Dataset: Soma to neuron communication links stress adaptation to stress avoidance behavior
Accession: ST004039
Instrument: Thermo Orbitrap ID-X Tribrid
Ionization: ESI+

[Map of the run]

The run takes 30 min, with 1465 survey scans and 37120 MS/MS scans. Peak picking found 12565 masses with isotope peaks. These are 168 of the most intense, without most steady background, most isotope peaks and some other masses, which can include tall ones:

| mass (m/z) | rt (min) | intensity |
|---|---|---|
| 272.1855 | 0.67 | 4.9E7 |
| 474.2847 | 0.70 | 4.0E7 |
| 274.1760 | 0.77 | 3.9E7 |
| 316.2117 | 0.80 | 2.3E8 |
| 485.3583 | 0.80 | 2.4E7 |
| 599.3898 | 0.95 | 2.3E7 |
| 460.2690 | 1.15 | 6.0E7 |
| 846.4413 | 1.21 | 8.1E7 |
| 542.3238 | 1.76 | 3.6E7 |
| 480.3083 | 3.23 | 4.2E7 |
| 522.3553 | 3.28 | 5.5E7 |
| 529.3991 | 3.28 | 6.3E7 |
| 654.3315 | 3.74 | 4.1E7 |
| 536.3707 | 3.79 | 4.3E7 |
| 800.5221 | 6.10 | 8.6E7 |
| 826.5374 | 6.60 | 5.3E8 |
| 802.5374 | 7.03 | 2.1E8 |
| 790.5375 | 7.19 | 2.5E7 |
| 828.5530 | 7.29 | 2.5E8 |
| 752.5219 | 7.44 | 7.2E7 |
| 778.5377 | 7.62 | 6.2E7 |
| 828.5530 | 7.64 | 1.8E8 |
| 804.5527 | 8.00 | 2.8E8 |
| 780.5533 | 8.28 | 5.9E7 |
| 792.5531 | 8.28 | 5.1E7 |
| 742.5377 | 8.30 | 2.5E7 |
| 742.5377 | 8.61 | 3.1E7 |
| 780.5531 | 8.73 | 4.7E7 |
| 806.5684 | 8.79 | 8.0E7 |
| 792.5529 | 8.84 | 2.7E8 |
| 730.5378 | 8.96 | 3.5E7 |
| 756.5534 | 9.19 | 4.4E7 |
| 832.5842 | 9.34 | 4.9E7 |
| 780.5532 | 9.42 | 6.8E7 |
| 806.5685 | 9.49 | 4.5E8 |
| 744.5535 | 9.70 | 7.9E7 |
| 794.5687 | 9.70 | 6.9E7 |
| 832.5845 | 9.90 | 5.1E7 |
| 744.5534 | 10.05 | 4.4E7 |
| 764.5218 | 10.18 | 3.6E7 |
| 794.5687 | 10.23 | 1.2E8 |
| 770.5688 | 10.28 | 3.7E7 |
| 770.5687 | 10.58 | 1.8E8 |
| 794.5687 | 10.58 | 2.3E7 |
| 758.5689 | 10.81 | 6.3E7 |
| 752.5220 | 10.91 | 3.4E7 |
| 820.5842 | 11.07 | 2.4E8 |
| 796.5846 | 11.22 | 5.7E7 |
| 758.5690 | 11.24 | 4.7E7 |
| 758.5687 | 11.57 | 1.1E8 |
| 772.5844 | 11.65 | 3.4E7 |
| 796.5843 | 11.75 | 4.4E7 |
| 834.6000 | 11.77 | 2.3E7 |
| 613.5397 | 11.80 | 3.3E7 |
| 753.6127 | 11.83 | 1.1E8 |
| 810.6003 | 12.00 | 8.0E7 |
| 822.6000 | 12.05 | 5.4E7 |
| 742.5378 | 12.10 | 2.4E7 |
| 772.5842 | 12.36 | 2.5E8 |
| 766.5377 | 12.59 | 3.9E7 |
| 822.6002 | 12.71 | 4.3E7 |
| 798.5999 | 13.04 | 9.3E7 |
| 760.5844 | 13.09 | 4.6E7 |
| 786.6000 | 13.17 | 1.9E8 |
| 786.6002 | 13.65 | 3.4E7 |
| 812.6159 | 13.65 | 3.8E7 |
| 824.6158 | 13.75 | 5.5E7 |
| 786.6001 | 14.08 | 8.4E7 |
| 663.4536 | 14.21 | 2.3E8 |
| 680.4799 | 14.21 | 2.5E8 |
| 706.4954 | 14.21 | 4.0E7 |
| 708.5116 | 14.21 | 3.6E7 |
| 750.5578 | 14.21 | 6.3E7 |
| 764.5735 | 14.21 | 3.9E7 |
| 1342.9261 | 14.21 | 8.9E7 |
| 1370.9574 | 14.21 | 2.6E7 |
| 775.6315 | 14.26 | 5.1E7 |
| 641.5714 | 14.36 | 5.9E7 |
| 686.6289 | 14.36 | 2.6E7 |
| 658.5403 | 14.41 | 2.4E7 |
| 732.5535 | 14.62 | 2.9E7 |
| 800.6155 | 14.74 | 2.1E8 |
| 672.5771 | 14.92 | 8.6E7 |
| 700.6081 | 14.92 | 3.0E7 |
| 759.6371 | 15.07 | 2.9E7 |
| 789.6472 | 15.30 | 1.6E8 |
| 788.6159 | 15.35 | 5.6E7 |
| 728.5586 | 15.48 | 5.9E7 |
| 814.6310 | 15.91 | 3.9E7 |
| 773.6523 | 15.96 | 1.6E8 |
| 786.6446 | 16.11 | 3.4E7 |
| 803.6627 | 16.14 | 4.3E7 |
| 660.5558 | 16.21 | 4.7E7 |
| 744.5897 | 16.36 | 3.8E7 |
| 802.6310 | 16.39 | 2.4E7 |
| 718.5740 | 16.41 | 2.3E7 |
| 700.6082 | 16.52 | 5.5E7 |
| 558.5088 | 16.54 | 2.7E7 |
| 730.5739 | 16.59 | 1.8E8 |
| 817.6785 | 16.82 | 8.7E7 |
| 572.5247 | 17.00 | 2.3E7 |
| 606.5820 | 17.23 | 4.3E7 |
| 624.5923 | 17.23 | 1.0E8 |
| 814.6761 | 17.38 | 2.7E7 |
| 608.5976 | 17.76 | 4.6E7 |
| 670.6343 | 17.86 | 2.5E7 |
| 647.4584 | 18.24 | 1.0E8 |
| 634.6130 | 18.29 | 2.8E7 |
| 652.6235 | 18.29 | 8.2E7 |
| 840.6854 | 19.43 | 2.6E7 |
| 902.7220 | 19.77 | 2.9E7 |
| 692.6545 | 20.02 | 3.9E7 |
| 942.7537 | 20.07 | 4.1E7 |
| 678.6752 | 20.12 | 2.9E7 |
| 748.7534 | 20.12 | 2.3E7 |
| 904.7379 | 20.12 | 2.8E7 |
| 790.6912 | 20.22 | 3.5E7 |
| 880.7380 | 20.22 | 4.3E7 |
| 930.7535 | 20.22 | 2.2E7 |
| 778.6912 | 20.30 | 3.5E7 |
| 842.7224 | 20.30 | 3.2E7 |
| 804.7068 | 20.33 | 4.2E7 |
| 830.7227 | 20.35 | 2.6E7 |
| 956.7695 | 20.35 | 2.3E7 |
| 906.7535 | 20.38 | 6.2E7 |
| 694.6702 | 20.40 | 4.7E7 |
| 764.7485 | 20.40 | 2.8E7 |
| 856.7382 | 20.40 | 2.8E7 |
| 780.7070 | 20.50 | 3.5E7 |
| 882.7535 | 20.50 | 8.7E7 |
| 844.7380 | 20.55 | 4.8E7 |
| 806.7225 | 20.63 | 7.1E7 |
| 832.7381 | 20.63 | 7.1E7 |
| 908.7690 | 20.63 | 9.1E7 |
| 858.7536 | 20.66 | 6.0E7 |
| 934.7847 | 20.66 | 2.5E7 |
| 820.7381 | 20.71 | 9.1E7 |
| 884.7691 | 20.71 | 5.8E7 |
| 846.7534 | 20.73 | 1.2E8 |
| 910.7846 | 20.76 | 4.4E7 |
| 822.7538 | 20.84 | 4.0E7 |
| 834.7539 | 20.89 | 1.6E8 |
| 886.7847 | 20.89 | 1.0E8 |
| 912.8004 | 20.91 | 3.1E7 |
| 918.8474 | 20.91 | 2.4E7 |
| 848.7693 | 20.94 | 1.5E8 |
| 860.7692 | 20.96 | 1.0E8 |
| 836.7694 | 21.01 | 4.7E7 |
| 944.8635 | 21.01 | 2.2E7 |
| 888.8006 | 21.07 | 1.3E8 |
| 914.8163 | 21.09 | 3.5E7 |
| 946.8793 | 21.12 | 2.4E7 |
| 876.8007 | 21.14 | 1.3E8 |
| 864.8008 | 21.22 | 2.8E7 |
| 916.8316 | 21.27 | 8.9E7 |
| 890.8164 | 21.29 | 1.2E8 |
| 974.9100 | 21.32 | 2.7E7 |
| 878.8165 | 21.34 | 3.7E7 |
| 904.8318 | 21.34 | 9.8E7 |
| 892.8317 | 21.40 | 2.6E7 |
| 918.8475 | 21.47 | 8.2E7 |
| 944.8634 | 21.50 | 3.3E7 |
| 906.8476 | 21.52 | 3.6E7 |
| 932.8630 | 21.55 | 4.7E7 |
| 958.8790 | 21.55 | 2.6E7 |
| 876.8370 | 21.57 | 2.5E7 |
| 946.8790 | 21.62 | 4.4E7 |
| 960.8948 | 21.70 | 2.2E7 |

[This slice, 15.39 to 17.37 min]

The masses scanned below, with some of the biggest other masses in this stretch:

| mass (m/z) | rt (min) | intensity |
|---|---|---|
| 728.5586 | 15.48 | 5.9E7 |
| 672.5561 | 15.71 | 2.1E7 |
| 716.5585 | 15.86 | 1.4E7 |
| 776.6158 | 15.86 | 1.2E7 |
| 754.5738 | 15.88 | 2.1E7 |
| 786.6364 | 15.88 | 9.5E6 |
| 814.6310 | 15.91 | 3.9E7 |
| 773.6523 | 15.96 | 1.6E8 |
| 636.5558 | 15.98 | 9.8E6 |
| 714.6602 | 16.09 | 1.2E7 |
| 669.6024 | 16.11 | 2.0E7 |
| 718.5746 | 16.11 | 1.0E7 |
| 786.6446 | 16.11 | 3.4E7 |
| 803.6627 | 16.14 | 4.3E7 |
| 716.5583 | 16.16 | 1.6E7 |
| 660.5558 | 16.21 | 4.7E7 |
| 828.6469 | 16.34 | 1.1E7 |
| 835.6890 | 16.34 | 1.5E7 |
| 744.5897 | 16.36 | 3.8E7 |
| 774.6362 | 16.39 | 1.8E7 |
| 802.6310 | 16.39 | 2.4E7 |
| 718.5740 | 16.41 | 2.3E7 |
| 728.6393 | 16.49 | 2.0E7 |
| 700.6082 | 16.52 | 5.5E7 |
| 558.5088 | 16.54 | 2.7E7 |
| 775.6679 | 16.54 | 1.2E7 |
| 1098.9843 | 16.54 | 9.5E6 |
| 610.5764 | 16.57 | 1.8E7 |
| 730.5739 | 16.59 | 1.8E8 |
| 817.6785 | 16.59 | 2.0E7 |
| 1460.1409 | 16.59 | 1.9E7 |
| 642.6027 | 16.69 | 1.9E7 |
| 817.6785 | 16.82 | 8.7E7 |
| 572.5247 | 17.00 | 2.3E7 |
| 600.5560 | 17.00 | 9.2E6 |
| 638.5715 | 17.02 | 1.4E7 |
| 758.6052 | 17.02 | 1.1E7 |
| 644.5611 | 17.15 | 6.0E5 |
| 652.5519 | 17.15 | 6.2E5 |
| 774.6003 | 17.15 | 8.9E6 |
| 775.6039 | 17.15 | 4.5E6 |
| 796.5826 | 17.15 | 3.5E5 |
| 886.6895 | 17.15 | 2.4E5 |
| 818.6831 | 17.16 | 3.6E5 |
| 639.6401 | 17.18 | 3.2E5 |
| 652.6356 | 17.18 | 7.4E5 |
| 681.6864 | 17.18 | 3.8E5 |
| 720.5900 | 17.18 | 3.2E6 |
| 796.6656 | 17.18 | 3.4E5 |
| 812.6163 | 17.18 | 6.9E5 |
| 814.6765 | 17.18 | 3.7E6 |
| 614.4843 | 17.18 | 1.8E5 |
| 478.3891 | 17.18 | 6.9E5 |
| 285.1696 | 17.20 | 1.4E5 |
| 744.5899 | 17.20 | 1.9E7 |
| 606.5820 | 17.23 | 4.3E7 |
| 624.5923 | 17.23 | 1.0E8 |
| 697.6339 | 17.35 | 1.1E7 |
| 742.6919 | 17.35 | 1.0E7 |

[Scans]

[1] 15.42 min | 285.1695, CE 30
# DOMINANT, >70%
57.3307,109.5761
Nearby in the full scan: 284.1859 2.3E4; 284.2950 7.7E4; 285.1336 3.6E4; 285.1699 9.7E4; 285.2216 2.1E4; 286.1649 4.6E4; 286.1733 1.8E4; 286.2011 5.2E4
Tentative composition C15H25O5+. This ion alone may not settle the call. Much of the strong signal is not assigned to this ion.

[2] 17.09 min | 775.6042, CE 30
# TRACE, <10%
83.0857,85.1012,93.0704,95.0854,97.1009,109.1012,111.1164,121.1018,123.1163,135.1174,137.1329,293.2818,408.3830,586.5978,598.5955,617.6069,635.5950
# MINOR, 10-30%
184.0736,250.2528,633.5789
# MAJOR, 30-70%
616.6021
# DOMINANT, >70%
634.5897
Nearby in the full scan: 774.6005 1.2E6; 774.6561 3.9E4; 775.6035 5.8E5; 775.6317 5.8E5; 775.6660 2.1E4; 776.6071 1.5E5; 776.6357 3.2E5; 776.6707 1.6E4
The ion is C43H85NO8P+. Confidence 0.98. Class: Glycerophospholipids. The selected precursor is its M+1 isotope peak. The spectrum may be mixed.

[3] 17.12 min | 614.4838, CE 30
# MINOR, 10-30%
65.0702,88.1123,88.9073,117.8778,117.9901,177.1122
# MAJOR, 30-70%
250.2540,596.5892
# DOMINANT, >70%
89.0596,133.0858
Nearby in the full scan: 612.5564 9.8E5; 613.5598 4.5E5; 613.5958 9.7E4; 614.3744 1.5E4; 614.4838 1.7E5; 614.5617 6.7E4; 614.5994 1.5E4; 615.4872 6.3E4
Peaks explained: 177.1122 C8H17O4+, 133.0858 C6H13O3+, 89.0596 C4H9O2+. Tentative composition C31H68NO10+. Confidence 0.74.

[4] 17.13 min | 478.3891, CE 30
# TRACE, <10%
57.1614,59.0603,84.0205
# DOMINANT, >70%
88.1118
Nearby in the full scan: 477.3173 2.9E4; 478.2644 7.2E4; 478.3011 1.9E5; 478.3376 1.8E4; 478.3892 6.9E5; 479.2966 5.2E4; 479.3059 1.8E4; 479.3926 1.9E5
Tentative composition C29H52NO4+. Confidence 0.51.

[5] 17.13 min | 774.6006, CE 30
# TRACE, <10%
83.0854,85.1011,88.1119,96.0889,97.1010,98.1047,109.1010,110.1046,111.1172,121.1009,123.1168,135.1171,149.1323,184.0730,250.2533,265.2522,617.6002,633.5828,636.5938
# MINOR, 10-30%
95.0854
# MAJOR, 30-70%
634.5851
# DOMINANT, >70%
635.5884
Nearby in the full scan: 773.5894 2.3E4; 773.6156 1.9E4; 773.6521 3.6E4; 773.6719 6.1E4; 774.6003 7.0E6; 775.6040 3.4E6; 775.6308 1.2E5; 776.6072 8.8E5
Assigned ions: 184.0730 C5H15NO4P+, 95.0854 C7H11+. The ion is C43H85NO8P+. Confidence 0.97. Class: Glycerophospholipids.

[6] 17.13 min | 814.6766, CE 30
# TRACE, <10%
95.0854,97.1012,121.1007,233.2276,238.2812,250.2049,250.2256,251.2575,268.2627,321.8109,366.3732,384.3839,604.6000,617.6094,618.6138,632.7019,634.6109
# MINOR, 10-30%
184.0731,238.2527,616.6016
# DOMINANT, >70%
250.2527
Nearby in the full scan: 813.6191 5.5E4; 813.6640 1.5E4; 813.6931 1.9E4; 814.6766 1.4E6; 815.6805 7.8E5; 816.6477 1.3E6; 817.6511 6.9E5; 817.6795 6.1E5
Fragment formulas: 616.6016 C41H78NO2+, 250.2527 C17H32N+. [M+H]+ of HexCer 41:1;O3, C47H91NO9. Confidence 0.97.

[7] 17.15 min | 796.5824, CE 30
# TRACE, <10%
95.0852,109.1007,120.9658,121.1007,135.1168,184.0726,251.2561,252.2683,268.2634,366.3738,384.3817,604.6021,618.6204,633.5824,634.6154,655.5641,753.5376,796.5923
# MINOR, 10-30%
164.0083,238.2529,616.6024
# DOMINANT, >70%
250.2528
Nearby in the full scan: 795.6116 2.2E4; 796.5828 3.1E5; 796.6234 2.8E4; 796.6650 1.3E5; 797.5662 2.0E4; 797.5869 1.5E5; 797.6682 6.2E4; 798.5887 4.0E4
[M+Na]+ of PE 38:1, C43H84NO8P. This ion alone may not settle the call. Confidence 0.92.

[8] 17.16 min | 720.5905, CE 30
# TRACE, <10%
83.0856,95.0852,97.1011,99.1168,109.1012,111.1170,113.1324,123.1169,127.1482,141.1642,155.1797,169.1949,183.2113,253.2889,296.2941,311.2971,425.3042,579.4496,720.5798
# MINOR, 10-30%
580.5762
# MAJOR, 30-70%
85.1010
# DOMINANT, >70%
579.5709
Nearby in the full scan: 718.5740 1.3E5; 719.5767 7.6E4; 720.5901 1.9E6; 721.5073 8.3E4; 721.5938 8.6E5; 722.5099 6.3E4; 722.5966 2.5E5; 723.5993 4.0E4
Assigned product ions: 579.5709 C38H75O3+, 296.2941 C19H38NO+, 113.1324 C8H17+, 99.1168 C7H15+, 85.1010 C6H13+. The ion is C40H83NO7P+. Confidence 0.98. Class: Glycerophospholipids.

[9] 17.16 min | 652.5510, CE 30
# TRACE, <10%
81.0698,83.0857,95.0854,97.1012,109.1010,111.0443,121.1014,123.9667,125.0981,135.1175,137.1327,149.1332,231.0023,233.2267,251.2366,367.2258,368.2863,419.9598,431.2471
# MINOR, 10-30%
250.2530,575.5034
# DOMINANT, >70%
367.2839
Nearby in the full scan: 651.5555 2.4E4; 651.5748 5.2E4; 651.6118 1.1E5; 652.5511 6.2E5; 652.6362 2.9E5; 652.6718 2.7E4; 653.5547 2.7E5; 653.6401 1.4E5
Fragments: 575.5034 C37H67O4+, 367.2839 C22H39O4+, 250.2530 C17H32N+. Tentative composition C39H74NO6+.

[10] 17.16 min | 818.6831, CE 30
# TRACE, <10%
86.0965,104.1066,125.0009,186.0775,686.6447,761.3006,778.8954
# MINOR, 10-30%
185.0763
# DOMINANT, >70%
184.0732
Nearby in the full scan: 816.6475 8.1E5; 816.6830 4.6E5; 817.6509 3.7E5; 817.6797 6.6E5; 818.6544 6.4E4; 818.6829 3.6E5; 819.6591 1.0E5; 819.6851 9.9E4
Likely the lipid PC O-38:2 (C46H90NO7P, [M+NH4]+). The selected precursor is its M+1 isotope peak. Confidence 0.70.

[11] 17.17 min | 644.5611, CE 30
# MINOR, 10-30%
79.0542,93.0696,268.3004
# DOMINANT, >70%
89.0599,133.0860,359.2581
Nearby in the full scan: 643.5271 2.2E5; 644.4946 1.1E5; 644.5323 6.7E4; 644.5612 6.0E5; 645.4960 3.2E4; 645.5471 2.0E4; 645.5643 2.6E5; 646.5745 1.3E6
Assigned product ions: 359.2581 C23H35O3+, 93.0696 C7H9+. Tentative composition C41H74NO4+.

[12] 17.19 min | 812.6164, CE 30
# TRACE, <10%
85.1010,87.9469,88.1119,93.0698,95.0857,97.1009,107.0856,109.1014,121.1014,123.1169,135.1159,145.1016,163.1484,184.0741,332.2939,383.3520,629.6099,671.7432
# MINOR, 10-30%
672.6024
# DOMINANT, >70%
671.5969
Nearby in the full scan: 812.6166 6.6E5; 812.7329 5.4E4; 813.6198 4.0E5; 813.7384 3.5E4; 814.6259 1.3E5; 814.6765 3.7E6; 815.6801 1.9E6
Fragments: 671.5969 C44H79O4+, 95.0857 C7H11+. The ion is C46H87NO8P+. Confidence 1.00. Class: Glycerophospholipids.

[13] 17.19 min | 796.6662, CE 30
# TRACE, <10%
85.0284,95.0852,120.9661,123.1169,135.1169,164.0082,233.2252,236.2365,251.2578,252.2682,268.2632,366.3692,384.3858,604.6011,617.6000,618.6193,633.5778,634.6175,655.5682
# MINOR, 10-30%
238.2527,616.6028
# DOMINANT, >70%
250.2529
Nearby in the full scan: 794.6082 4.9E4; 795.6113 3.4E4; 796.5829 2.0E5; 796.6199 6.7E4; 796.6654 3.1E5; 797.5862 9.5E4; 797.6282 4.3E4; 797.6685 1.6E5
Elutes with scan 6, and together they fit one molecule, C47H91NO9, as [M+H]+ there and [M+H-H2O]+ here. So this ion is probably C47H90NO8+.

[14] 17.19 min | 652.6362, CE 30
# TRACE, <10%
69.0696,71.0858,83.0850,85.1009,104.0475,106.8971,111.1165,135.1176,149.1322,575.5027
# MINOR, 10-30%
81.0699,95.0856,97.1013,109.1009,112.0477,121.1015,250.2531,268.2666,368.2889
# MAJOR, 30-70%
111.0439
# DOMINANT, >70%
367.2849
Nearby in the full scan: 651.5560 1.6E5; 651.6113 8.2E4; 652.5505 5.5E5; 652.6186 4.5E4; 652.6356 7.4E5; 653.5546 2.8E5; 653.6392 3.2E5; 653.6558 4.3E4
Fragments with one fitting formula: 111.0439 C6H7O2+, 109.1009 C8H13+, 97.1013 C7H13+, 95.0856 C7H11+, 81.0699 C6H9+.

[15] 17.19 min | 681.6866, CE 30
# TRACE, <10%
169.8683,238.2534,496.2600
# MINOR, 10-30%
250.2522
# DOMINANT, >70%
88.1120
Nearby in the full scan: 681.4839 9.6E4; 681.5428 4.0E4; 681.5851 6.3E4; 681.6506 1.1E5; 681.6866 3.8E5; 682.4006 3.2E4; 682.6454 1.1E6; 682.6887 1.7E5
A weak lead: Cer 43:1;O2, C43H85NO3, [M+NH4]+. This scan alone may not settle the call. Confidence 0.65.

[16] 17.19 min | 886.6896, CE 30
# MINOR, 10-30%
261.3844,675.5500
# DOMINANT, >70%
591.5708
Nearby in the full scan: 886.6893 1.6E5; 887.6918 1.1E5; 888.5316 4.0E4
Tentative composition C50H97NO9P+. This scan alone may not settle the call. Confidence 0.74.

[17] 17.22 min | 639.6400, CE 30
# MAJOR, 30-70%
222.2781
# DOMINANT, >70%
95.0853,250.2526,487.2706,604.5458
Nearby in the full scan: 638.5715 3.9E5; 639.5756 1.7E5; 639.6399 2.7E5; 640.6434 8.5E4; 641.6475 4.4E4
Assigned product ions: 250.2526 C17H32N+, 95.0853 C7H11+. Tentative composition C40H83N2O3+. Much of the strong signal is not assigned to this ion.

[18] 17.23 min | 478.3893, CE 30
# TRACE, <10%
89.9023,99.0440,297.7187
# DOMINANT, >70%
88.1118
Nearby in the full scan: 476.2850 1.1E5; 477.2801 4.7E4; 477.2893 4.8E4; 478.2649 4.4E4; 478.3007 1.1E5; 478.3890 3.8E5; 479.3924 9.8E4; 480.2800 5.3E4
Fragment formulas: 99.0440 C5H7O2+, 88.1118 C5H14N+. The ion is C29H52NO4+. Confidence 0.93. Class: Steroids and steroid derivatives.

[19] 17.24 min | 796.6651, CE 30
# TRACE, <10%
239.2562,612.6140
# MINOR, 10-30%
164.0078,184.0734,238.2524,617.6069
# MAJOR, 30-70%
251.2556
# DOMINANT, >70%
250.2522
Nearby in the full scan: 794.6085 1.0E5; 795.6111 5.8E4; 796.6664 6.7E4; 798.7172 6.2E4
Elutes with scan 6, and the two masses fit one molecule, C47H91NO9, as [M+H]+ there and [M+H-H2O]+ here. That would make the ion C47H90NO8+.

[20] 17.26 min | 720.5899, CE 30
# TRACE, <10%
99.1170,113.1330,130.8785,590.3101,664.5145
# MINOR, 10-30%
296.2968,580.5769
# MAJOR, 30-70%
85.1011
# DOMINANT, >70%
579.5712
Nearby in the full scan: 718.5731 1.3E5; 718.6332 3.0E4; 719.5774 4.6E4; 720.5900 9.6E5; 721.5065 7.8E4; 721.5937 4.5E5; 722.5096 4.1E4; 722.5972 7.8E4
Assigned product ions: 579.5712 C38H75O3+, 85.1011 C6H13+. The ion is C40H83NO7P+. Confidence 0.98. Class: Glycerophospholipids.

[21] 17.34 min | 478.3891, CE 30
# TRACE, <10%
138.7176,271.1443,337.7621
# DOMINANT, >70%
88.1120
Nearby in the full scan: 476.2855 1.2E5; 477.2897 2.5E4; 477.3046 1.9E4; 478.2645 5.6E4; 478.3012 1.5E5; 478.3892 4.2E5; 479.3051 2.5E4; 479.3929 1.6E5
Tentative composition C29H52NO4+. Confidence 0.89. Class: Steroids and steroid derivatives.

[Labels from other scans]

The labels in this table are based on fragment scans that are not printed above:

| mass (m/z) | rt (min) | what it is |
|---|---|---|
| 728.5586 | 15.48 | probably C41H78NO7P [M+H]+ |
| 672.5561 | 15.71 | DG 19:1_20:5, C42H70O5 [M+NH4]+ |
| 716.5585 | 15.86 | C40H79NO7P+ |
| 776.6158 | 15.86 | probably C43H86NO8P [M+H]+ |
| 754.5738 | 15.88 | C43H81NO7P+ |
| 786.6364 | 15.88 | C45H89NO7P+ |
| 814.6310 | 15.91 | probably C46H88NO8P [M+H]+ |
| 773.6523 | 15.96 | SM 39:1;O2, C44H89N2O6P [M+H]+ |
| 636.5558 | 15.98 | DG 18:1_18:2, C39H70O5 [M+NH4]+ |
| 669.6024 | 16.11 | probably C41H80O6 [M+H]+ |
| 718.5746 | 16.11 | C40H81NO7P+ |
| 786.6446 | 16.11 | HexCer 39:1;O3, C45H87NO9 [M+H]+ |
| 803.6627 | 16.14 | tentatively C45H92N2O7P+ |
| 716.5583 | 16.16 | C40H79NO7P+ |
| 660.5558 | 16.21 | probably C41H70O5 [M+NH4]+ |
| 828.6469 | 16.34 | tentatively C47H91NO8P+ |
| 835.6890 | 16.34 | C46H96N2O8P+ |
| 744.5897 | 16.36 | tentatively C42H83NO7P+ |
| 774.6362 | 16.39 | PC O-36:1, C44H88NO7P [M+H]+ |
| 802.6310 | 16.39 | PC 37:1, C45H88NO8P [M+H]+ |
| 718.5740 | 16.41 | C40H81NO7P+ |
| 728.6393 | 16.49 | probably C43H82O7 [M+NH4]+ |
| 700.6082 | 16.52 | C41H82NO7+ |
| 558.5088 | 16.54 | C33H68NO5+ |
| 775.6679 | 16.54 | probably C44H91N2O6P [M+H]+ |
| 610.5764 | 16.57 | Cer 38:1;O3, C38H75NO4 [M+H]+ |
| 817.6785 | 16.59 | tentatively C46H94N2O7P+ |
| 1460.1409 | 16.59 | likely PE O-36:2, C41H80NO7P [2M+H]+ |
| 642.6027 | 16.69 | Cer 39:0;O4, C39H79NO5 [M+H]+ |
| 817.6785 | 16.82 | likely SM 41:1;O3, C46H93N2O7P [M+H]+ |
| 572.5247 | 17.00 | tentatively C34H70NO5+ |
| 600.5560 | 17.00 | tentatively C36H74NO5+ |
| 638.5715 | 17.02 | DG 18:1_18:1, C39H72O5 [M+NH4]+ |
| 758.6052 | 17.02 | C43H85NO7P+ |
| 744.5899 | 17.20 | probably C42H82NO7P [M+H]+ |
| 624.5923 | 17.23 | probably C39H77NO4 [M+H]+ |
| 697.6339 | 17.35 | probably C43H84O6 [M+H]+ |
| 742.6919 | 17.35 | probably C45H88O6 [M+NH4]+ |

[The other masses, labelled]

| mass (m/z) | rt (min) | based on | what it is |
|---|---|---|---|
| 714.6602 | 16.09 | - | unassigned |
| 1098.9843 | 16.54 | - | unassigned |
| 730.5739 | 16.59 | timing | probably [M+H]+ of the molecule that gives 1460.1409 (likely PE O-36:2) |
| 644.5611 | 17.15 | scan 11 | tentatively C41H74NO4+ |
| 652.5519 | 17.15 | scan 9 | tentatively C39H74NO6+ |
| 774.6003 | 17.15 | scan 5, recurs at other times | C43H85NO8P+ (perhaps background, or a peak's tail) |
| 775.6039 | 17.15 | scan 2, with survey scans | probably an isotope peak of 774.6003 |
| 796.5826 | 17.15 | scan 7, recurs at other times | likely PE 38:1, C43H84NO8P [M+Na]+ (perhaps background, or a peak's tail) |
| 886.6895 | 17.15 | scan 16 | tentatively C50H97NO9P+ |
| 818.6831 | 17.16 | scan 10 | perhaps an isotope peak of C46H94N2O7P+ |
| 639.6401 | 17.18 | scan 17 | tentatively C40H83N2O3+ (the spectrum may be mixed) |
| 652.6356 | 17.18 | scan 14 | unassigned |
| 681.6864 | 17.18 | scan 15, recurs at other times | tentatively Cer 43:1;O2, C43H85NO3 [M+NH4]+ (perhaps background, or a peak's tail) |
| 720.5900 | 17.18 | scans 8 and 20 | C40H83NO7P+ |
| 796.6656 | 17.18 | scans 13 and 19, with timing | probably [M+H-H2O]+ of the molecule that gives 814.6765 (HexCer 41:1;O3) |
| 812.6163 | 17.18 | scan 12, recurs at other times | C46H87NO8P+ (perhaps background, or a peak's tail) |
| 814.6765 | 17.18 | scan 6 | HexCer 41:1;O3, C47H91NO9 [M+H]+ |
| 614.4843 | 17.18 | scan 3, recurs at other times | tentatively C31H68NO10+ (perhaps background, or a peak's tail) |
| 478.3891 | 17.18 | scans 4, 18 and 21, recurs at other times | tentatively C29H52NO4+ (perhaps background, or a peak's tail) |
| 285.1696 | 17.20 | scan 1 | tentatively C15H25O5+ (the spectrum may be mixed) |
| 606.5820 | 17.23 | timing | probably [M+H-H2O]+ of the molecule that gives 624.5923 (C39H77NO4) |

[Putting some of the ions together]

- At 16.59 min, 2 masses probably come from one molecule, likely PE O-36:2 (C41H80NO7P): 1460.1409 [2M+H]+ and 730.5739 [M+H]+.
- At 17.18 min, 2 masses probably come from one molecule, HexCer 41:1;O3 (C47H91NO9): 814.6765 [M+H]+ and 796.6656 [M+H-H2O]+.
- At 17.23 min, 2 masses probably come from one molecule, C39H77NO4: 624.5923 [M+H]+ and 606.5820 [M+H-H2O]+.